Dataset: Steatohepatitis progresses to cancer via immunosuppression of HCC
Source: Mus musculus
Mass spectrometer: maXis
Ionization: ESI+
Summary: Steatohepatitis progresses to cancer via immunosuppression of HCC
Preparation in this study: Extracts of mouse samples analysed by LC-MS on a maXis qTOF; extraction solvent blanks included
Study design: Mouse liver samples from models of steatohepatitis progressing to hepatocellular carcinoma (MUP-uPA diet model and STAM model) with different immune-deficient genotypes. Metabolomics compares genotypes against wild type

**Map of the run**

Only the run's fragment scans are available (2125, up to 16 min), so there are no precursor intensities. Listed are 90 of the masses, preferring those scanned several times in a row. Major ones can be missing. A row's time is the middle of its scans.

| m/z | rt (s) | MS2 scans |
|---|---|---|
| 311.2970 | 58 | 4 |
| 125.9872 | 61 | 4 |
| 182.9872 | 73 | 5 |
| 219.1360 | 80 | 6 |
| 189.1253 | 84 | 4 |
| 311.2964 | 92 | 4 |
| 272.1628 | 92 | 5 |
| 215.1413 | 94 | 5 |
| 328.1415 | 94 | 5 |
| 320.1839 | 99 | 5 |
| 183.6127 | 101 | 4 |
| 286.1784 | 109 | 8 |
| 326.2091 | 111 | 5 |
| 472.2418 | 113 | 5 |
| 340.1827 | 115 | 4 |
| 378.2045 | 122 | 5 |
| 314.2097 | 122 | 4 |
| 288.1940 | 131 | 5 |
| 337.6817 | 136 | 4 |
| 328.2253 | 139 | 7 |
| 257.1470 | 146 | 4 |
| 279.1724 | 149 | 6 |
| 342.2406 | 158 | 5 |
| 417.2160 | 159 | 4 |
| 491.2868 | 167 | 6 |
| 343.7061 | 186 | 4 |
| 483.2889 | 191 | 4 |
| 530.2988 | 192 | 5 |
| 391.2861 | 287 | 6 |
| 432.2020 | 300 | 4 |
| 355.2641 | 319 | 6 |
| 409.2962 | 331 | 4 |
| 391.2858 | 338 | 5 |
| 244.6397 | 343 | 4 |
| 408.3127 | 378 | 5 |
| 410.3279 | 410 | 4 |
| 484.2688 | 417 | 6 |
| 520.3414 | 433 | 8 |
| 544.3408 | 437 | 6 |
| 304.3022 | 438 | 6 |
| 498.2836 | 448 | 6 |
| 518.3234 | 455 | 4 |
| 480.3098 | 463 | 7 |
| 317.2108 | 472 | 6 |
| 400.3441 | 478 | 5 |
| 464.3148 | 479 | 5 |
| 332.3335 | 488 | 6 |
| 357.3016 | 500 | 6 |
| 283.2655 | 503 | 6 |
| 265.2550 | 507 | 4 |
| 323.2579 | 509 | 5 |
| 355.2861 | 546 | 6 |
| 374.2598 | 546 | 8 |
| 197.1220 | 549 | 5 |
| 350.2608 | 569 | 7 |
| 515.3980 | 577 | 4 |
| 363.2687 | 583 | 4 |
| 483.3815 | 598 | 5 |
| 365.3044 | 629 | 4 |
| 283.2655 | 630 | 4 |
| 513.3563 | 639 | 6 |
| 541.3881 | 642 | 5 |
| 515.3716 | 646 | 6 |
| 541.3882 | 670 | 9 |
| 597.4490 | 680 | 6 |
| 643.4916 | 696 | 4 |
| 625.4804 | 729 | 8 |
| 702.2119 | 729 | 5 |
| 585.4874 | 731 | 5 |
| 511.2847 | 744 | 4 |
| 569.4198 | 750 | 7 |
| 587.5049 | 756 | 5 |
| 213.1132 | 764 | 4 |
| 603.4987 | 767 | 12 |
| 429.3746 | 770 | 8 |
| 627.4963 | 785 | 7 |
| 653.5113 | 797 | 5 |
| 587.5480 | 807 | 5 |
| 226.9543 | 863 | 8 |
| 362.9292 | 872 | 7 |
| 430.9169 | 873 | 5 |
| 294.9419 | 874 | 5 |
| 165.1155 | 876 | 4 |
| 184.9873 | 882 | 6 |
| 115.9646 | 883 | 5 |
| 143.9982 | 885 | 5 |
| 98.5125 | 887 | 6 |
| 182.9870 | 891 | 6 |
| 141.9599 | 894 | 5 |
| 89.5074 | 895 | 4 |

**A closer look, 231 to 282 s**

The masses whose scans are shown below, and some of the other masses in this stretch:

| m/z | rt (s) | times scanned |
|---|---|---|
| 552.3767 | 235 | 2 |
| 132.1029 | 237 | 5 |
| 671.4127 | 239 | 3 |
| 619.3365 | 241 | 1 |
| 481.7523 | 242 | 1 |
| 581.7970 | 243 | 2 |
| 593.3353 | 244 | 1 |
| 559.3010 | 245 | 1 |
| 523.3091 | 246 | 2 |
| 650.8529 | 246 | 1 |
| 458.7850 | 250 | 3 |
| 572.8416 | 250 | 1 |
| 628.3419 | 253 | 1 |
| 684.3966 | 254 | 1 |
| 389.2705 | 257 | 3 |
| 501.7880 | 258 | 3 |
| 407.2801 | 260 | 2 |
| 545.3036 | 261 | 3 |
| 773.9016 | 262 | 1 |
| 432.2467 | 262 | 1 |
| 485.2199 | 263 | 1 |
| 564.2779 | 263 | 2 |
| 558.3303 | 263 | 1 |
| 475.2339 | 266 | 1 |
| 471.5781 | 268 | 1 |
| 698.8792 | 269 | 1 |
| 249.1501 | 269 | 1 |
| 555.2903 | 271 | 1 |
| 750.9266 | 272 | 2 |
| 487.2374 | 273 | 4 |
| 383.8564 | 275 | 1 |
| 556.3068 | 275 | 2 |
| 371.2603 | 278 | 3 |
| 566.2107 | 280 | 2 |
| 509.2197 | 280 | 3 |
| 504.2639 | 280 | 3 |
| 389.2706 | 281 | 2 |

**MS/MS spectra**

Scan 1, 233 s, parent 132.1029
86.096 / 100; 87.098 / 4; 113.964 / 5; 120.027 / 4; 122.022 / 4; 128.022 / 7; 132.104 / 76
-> Likely formula C6H13NO2 ([M+H]+, ion C6H14NO2+). A better scan would help confirm this. Confidence 0.92.
Structure candidates for C6H13NO2 [M+H]+, most likely first:
  12% Leucine, CC(C)CC(N)C(=O)O
  6% Isoleucine, CCC(C)C(N)C(=O)O
  82% none of these
Peak assignments:
  132.104 precursor
  86.096 C5H12N+ (CH2O2 lost)

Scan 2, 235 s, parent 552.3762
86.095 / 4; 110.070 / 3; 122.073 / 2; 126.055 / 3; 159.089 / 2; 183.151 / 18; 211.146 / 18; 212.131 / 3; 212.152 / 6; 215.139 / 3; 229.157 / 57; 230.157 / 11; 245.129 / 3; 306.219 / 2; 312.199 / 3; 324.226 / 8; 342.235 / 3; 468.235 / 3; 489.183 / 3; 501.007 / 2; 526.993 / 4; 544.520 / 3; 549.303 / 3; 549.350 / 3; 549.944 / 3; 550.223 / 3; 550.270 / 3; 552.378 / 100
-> Likely formula C28H49N5O6 ([M+H]+, ion C28H50N5O6+). Confidence 0.84.
Structure candidates for C28H49N5O6 [M+H]+, most likely first:
  15% CCC(C)C(N)C(=O)N1CCCC1C(=O)NC(C(=O)N1CCCC1C(=O)NC(C(=O)O)C(C)CC)C(C)CC (in silico)
  7% CC(C)CC(N)C(=O)N1CCCC1C(=O)NC(CC(C)C)C(=O)N1CCCC1C(=O)NC(CC(C)C)C(=O)O
  78% none of these
Peak assignments:
  552.378 precursor
  342.235 C12H32N5O6+
  324.226 C12H30N5O5+
  229.157 C11H21N2O3+
  215.139 C10H19N2O3+
  212.131 C11H18NO3+
  211.146 C11H19N2O2+
  183.151 C10H19N2O+
  159.089 C5H11N4O2+
  110.070 C5H8N3+

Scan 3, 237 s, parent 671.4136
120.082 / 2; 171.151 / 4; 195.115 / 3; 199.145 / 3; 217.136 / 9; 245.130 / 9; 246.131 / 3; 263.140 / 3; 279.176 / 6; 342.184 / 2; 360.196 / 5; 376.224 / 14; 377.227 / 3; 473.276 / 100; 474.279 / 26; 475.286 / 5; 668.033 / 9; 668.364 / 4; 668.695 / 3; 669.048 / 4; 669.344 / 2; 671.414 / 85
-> Tentatively CC(C)CC(NC(=O)C(Cc1ccccc1)NC(=O)C1CCCN1C(=O)C1CCCN1C(=O)C(NC(=O)C(N)C(C)C)C(C)C)C(=O)O or a related isomer (C35H54N6O7, [M+H]+). Confidence 0.57.
Peak assignments:
  671.414 precursor
  279.176 C20H23O+
  245.130 C14H17N2O2+
  217.136 C13H17N2O+

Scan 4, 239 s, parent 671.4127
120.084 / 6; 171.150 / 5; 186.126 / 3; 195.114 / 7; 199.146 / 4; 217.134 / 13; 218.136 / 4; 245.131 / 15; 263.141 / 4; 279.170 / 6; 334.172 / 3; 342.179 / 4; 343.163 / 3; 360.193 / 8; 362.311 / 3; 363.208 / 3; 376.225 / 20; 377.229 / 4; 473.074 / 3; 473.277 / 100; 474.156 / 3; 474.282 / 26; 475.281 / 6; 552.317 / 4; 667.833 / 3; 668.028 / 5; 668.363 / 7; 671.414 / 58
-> Tentatively CC(C)CC(NC(=O)C(Cc1ccccc1)NC(=O)C1CCCN1C(=O)C1CCCN1C(=O)C(NC(=O)C(N)C(C)C)C(C)C)C(=O)O or a related isomer (C35H54N6O7, [M+H]+). Confidence 0.56. Class: Polypeptides.
Peak assignments:
  671.414 precursor
  342.179 C14H24N5O5+
  245.131 C14H17N2O2+
  217.134 C13H17N2O+
  195.114 C10H15N2O2+
  171.150 C9H19N2O+

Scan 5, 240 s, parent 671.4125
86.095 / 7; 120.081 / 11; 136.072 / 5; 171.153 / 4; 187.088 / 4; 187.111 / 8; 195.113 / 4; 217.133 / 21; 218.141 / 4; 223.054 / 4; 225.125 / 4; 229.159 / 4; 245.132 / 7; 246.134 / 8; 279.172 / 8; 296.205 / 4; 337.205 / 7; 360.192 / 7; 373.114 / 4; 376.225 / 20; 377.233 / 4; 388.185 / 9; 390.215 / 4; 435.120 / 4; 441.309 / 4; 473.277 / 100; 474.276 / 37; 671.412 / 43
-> Tentatively CC(C)CC(NC(=O)C(Cc1ccccc1)NC(=O)C1CCCN1C(=O)C1CCCN1C(=O)C(NC(=O)C(N)C(C)C)C(C)C)C(=O)O or a related isomer (C35H54N6O7, [M+H]+). Confidence 0.54.
Peak assignments:
  671.412 precursor
  474.276 C24H36N5O5+
  296.205 C20H26NO+
  279.172 C15H23N2O3+
  187.111 C8H15N2O3+
  187.088 C11H11N2O+
  136.072 C3H10N3O3+
  120.081 C8H10N+
  86.095 C5H12N+

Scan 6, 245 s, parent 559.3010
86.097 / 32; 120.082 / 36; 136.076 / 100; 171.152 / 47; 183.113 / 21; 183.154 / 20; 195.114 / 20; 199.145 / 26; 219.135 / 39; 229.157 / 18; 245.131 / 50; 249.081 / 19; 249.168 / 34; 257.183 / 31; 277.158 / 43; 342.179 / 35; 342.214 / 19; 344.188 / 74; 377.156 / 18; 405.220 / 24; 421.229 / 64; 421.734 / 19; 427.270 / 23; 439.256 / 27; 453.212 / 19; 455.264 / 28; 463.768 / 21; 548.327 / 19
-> By mass alone: 171.152 C9H19N2O+, 86.097 C5H12N+. No formula scored well. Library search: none.

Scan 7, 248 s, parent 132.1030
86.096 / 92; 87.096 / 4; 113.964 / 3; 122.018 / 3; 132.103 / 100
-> Tentatively Leucine, CC(C)CC(N)C(=O)O or a related isomer (C6H13NO2, [M+H]+). Confidence 0.61.
Peak assignments:
  132.103 precursor
  86.096 C5H12N+ (CH2O2 lost)

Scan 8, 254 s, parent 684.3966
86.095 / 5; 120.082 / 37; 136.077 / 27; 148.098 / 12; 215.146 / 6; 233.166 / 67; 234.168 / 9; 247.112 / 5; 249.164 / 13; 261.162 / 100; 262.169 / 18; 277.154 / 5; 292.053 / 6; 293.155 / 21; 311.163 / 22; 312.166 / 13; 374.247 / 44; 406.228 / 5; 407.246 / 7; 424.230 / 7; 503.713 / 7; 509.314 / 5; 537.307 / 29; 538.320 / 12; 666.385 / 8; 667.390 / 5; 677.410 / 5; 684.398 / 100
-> Likely formula C36H53N5O8 ([M+H]+, ion C36H54N5O8+). Confidence 0.96.
Peak assignments:
  684.398 precursor
  666.385 C36H52N5O7+ (H2O lost)
  537.307 C30H41N4O5+
  424.230 C24H30N3O4+
  261.162 C15H21N2O2+
  233.166 C14H21N2O+
  215.146 C15H19O+
  148.098 C6H14NO3+
  136.077 C8H10NO+
  120.082 C8H10N+

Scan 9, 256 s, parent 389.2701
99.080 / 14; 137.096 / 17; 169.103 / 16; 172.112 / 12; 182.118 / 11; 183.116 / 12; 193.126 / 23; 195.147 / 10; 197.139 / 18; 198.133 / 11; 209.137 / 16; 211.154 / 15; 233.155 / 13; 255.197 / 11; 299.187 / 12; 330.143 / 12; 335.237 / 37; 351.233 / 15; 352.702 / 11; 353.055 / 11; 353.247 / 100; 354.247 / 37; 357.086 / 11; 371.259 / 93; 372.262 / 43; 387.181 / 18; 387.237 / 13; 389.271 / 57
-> Composition C24H37O4+; not identified further. Confidence 0.98.
Structure candidates, most likely first:
  10% 3,12-Diketocholanic acid, CC(CCC(=O)O)C1CCC2C3CCC4CC(=O)CCC4(C)C3CC(=O)C12C as [M+H]+
  5% 3beta-Hydroxy-11-oxo-5beta-chol-8-en-24-oic Acid, CC(CCC(=O)O)C1CCC2C3=C(C(=O)CC21C)C1(C)CCC(O)CC1CC3 as [M+H]+
  4% 7-Ketodeoxycholic acid, CC(CCC(=O)O)C1CCC2C3C(=O)CC4CC(O)CCC4(C)C3CC(O)C12C as [M+H-H2O]+
  81% none of these
Peak assignments:
  389.271 precursor
  371.259 C24H35O3+ (H2O lost)
  353.247 C24H33O2+ (2 H2O lost)
  335.237 C24H31O+ (3 H2O lost)
  255.197 C15H27O3+
  233.155 C15H21O2+
  193.126 C12H17O2+
  169.103 C13H13+
  137.096 C9H13O+
  99.080 C6H11O+

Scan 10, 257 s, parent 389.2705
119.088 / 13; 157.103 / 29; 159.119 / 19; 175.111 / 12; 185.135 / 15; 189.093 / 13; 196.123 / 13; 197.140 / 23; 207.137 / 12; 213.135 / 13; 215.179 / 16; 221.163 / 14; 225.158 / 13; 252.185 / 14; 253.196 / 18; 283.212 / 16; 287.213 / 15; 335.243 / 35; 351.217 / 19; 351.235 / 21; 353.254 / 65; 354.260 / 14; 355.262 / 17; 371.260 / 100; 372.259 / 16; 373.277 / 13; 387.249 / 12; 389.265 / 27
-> Composition C24H37O4+; not identified further.

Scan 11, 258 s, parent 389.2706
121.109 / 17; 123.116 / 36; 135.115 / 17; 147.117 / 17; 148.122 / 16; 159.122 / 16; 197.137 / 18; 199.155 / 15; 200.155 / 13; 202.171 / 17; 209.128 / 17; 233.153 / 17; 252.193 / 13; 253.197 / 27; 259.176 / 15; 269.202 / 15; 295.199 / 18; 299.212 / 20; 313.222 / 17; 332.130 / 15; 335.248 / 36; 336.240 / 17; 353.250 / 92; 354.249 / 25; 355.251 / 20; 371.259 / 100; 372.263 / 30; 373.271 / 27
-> Neutral losses: H2O to 371.259, 2 H2O to 353.250. No formula scored well. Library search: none.

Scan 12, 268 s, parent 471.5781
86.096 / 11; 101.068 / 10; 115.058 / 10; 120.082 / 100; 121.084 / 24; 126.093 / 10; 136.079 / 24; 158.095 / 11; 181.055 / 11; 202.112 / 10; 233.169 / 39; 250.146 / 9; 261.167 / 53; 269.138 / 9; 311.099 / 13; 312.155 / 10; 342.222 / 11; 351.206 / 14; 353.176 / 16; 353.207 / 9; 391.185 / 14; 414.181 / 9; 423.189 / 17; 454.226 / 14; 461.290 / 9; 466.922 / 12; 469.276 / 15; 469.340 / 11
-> By mass alone: 86.096 C5H12N+. No formula scored well. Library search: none.

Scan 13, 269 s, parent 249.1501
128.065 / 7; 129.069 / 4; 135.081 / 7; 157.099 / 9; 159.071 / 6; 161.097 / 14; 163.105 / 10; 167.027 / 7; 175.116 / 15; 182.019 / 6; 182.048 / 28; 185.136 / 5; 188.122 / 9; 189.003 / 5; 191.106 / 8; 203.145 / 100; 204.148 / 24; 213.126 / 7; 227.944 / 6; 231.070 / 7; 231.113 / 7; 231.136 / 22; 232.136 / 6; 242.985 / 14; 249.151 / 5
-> Likely formula C15H20O3 ([M+H]+, ion C15H21O3+). A better scan would help confirm this. Confidence 0.74.
Peak assignments:
  249.151 precursor
  203.145 C14H19O+ (CH2O2 lost)
  191.106 C12H15O2+ (C3H6O lost)
  161.097 C11H13O+ (C4H8O2 lost)
  135.081 C9H11O+
  129.069 C10H9+

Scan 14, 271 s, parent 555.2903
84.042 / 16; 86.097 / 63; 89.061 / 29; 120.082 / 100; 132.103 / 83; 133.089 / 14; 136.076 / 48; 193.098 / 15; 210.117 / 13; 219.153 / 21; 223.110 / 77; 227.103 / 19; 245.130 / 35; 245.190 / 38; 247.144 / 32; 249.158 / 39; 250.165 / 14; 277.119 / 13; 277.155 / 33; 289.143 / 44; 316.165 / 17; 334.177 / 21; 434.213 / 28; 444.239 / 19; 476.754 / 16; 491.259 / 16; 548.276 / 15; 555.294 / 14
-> By mass alone: 89.061 C4H9O2+, 86.097 C5H12N+. No formula scored well. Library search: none.

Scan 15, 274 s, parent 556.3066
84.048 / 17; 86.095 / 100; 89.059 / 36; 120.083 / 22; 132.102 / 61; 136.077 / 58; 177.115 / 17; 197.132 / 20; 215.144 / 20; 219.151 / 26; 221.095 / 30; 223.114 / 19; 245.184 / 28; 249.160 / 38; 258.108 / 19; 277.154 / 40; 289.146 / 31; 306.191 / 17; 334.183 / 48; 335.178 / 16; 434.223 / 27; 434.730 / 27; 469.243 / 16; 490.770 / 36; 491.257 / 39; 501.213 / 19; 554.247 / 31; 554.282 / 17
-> By mass alone: 89.059 C4H9O2+, 86.095 C5H12N+. No formula scored well. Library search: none.

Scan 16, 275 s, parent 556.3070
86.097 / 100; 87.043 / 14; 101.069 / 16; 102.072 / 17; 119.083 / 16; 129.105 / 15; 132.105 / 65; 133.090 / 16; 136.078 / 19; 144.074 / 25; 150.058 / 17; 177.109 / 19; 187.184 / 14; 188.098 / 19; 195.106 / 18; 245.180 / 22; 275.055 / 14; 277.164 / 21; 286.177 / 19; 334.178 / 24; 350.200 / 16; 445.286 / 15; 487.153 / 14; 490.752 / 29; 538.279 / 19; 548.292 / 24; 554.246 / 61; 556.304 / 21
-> By mass alone: 87.043 C4H7O2+, 86.097 C5H12N+. No formula scored well. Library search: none.

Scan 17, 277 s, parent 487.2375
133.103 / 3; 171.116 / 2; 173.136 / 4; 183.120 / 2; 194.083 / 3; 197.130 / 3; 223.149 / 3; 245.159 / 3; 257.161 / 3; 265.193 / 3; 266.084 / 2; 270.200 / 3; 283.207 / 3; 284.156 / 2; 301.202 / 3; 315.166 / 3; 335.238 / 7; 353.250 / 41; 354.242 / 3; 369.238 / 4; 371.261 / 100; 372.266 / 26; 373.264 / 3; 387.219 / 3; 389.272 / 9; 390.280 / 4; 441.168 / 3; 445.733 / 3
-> Likely formula C24H38O8S ([M+H]+, ion C24H39O8S+). Confidence 0.75.
Structure candidates for C24H38O8S [M+H]+, most likely first:
  32% CC(CCC(=O)O)C1CCC2C3C(OS(=O)(=O)O)CC4CC(=O)CCC4(C)C3CC(O)C12C
  4% CC(CCC(=O)O)C1CCC2C3C(O)CC4CC(=O)CCC4(C)C3CC(OS(=O)(=O)O)C12C (in silico)
  3% CC(CCC(=O)O)C1CCC2C3C(O)C=C4CC(OS(=O)(=O)O)CCC4(C)C3CC(O)C12C (in silico)
  61% none of these
Peak assignments:
  389.272 C24H37O4+ (H2O4S lost)
  371.261 C21H39O3S+
  353.250 C21H37O2S+

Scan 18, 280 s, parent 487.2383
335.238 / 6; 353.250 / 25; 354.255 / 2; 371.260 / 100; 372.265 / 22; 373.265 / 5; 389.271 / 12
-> Likely formula C24H38O8S ([M+H]+, ion C24H39O8S+). Confidence 0.79. Class: Steroids and steroid derivatives.
Structure candidates for C24H38O8S [M+H]+, most likely first:
  32% CC(CCC(=O)O)C1CCC2C3C(OS(=O)(=O)O)CC4CC(=O)CCC4(C)C3CC(O)C12C
  4% CC(CCC(=O)O)C1CCC2C3C(O)CC4CC(=O)CCC4(C)C3CC(OS(=O)(=O)O)C12C (in silico)
  3% CC(CCC(=O)O)C1CCC2C3C(O)C=C4CC(OS(=O)(=O)O)CCC4(C)C3CC(O)C12C (in silico)
  61% none of these
Peak assignments:
  389.271 C24H37O4+ (H2O4S lost)
  371.260 C21H39O3S+
  353.250 C21H37O2S+

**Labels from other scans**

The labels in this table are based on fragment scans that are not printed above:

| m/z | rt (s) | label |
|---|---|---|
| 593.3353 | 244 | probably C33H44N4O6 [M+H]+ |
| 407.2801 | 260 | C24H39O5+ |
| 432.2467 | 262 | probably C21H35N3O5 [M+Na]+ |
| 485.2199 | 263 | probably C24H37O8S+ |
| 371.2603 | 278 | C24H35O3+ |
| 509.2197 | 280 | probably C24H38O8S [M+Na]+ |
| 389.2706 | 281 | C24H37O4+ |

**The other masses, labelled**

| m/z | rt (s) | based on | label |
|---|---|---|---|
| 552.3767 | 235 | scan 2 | probably C28H49N5O6 [M+H]+ |
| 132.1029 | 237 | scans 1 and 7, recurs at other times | tentatively Leucine or an isomer, C6H13NO2 [M+H]+ (perhaps background, or a peak's tail) |
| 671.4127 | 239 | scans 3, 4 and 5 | tentatively CC(C)CC(NC(=O)C(Cc1ccccc1)NC(=O)C1CCCN1C(=O)C1CCCN1C(=O)C(NC(=O)C(N)C(C)C)C(C)C)C(=O)O or an isomer, C35H54N6O7 [M+H]+ |
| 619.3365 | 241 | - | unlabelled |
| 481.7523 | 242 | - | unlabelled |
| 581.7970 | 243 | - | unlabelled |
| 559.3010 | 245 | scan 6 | unlabelled |
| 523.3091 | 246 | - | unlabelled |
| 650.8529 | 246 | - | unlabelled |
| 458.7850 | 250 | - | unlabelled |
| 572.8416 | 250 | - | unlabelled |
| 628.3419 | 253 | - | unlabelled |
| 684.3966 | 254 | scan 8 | probably C36H53N5O8 [M+H]+ |
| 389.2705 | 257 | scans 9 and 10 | C24H37O4+ |
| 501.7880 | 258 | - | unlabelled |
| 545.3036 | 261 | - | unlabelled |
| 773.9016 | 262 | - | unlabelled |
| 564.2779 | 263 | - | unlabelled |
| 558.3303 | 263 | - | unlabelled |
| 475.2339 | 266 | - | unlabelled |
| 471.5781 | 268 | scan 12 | unlabelled |
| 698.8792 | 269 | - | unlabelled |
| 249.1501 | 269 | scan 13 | probably C15H20O3 [M+H]+ |
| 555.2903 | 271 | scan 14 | unlabelled |
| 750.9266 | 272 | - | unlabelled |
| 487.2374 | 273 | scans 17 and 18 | probably C24H38O8S [M+H]+ |
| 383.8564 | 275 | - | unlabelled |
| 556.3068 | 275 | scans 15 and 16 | unlabelled |
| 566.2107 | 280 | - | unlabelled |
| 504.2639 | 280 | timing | probably [M+NH4]+ of the molecule that gives 509.2197 (C24H38O8S) |

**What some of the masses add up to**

- At 280 s, 2 masses probably come from one molecule, C24H38O8S: 509.2197 [M+Na]+ and 504.2639 [M+NH4]+.